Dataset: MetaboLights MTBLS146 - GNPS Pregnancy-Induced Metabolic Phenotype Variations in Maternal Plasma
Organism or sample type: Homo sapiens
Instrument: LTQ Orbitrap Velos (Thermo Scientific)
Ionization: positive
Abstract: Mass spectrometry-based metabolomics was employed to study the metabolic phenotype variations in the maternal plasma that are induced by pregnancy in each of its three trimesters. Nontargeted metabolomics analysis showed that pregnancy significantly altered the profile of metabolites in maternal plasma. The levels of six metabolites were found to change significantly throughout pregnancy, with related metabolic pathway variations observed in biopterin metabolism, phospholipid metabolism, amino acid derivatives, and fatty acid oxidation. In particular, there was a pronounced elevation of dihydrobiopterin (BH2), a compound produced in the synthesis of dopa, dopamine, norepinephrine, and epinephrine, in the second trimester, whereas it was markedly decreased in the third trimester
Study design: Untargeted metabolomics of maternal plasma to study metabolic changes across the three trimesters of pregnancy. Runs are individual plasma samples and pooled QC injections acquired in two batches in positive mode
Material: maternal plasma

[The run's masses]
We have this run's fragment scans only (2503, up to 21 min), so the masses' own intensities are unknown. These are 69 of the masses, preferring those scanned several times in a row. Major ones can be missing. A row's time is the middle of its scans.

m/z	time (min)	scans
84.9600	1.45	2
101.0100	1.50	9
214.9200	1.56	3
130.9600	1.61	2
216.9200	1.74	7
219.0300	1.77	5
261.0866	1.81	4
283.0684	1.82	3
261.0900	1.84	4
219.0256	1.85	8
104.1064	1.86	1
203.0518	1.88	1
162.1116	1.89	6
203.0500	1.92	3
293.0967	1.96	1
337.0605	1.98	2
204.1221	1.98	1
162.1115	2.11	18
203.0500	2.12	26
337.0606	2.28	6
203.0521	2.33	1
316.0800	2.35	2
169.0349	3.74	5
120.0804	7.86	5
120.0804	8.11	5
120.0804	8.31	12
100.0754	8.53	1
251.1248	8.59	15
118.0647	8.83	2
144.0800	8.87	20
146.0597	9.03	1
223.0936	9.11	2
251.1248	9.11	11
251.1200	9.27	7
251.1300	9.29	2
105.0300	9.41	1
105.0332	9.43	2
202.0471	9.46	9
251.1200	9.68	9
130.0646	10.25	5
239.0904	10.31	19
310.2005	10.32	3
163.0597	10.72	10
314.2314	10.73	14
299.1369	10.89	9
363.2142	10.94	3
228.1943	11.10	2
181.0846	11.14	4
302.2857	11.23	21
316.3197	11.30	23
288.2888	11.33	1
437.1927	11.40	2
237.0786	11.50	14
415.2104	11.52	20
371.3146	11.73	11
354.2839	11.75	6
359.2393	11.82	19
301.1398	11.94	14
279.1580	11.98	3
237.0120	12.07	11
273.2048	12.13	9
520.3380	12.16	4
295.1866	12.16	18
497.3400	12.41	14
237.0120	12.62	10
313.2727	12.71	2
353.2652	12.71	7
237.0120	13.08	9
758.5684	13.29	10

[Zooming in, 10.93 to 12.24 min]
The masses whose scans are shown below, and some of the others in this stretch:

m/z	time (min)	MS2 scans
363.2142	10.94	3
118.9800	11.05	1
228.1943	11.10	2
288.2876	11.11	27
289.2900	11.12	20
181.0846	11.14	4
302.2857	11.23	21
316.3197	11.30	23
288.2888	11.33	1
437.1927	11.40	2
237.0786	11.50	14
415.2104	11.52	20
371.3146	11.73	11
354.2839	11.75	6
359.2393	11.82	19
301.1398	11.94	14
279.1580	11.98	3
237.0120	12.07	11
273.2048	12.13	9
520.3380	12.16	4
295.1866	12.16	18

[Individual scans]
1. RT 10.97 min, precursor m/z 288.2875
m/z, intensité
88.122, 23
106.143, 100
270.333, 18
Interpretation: Ion formula probably C17H38NO2+. A better scan would help confirm this. Much of the strong signal is not assigned to this ion.

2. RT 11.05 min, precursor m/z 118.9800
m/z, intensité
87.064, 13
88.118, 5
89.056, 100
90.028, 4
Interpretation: Reads as inorganic or metal-containing ion. A better scan would help confirm this. Confidence 0.78.

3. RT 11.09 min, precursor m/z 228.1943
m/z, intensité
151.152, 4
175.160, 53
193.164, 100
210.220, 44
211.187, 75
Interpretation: Ion formula probably C13H26NO2+. A better scan would help confirm this. Much of the strong signal is not assigned to this ion.

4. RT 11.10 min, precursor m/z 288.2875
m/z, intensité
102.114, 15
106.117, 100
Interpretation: Ion formula probably C17H38NO2+. A better scan would help confirm this. Much of the strong signal is not assigned to this ion.

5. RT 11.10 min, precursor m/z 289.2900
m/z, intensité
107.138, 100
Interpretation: Ion formula probably C17H38NO2+. The selected precursor is its M+1 isotope peak.

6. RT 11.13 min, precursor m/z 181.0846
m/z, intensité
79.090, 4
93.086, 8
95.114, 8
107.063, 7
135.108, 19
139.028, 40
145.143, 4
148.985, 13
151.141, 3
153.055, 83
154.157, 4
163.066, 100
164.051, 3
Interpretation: Ion formula probably C10H13O3+. A better scan would help confirm this. Much of the strong signal is not assigned to this ion.

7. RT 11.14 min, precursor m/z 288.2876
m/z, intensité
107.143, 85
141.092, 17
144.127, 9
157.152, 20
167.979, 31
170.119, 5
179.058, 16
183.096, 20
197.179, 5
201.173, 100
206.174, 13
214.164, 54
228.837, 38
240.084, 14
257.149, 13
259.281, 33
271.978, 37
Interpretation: Ion formula probably C17H38NO2+. A better scan would help confirm this. Much of the strong signal is not assigned to this ion.

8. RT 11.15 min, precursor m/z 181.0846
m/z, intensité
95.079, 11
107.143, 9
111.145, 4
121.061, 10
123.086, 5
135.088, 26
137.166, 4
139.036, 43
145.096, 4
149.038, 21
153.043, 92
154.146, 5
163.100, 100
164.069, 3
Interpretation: Ion formula probably C10H13O3+. A better scan would help confirm this. Much of the strong signal is not assigned to this ion.

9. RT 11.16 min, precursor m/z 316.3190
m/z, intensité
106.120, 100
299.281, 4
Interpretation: Ion formula probably C19H42NO2+. A better scan would help confirm this. Much of the strong signal is not assigned to this ion.

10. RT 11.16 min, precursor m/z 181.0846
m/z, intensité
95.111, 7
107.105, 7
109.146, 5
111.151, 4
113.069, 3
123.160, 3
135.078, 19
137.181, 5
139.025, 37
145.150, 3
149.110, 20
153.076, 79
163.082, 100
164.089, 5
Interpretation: Ion formula probably C10H13O3+. A better scan would help confirm this. Much of the strong signal is not assigned to this ion.

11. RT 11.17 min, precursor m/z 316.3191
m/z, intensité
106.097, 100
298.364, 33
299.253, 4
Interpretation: Ion formula probably C19H42NO2+. A better scan would help confirm this. Much of the strong signal is not assigned to this ion.

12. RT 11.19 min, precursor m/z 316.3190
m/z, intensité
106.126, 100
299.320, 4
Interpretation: Ion formula probably C19H42NO2+. A better scan would help confirm this. Much of the strong signal is not assigned to this ion.

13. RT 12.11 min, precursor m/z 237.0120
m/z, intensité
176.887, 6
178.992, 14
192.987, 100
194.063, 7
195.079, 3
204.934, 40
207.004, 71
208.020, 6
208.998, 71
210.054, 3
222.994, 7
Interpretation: Reads as inorganic or metal-containing ion. A better scan would help confirm this. Confidence 0.78.

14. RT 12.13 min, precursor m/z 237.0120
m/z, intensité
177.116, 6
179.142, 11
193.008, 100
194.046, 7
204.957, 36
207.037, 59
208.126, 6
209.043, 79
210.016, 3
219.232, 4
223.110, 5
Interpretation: Reads as inorganic or metal-containing ion. A better scan would help confirm this. Confidence 0.69.

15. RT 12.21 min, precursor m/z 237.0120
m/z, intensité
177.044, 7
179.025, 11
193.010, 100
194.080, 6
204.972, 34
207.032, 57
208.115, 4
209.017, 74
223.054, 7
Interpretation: Probably not a sample metabolite as such: iron adduct ion, FeC6H15NO3S+. Confidence 0.53.

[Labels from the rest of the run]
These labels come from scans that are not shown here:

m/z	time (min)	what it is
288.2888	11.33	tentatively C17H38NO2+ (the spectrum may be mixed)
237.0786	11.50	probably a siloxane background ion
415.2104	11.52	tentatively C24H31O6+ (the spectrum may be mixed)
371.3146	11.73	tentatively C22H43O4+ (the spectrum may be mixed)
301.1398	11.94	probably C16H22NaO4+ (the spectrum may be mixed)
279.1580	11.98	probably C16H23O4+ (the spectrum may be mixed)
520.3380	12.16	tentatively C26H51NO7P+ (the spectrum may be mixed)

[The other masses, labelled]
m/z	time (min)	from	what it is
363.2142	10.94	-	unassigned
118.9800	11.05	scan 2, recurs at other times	probably an inorganic or metal-containing ion (perhaps background, or a peak's tail)
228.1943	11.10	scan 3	tentatively C13H26NO2+ (the spectrum may be mixed)
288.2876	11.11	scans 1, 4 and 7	tentatively C17H38NO2+ (the spectrum may be mixed)
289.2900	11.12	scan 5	perhaps an isotope peak of C17H38NO2+
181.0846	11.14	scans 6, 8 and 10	tentatively C10H13O3+ (the spectrum may be mixed)
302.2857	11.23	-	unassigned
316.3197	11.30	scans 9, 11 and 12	tentatively C19H42NO2+ (the spectrum may be mixed)
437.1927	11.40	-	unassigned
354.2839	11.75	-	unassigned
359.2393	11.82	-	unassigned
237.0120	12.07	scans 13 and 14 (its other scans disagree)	probably an inorganic or metal-containing ion
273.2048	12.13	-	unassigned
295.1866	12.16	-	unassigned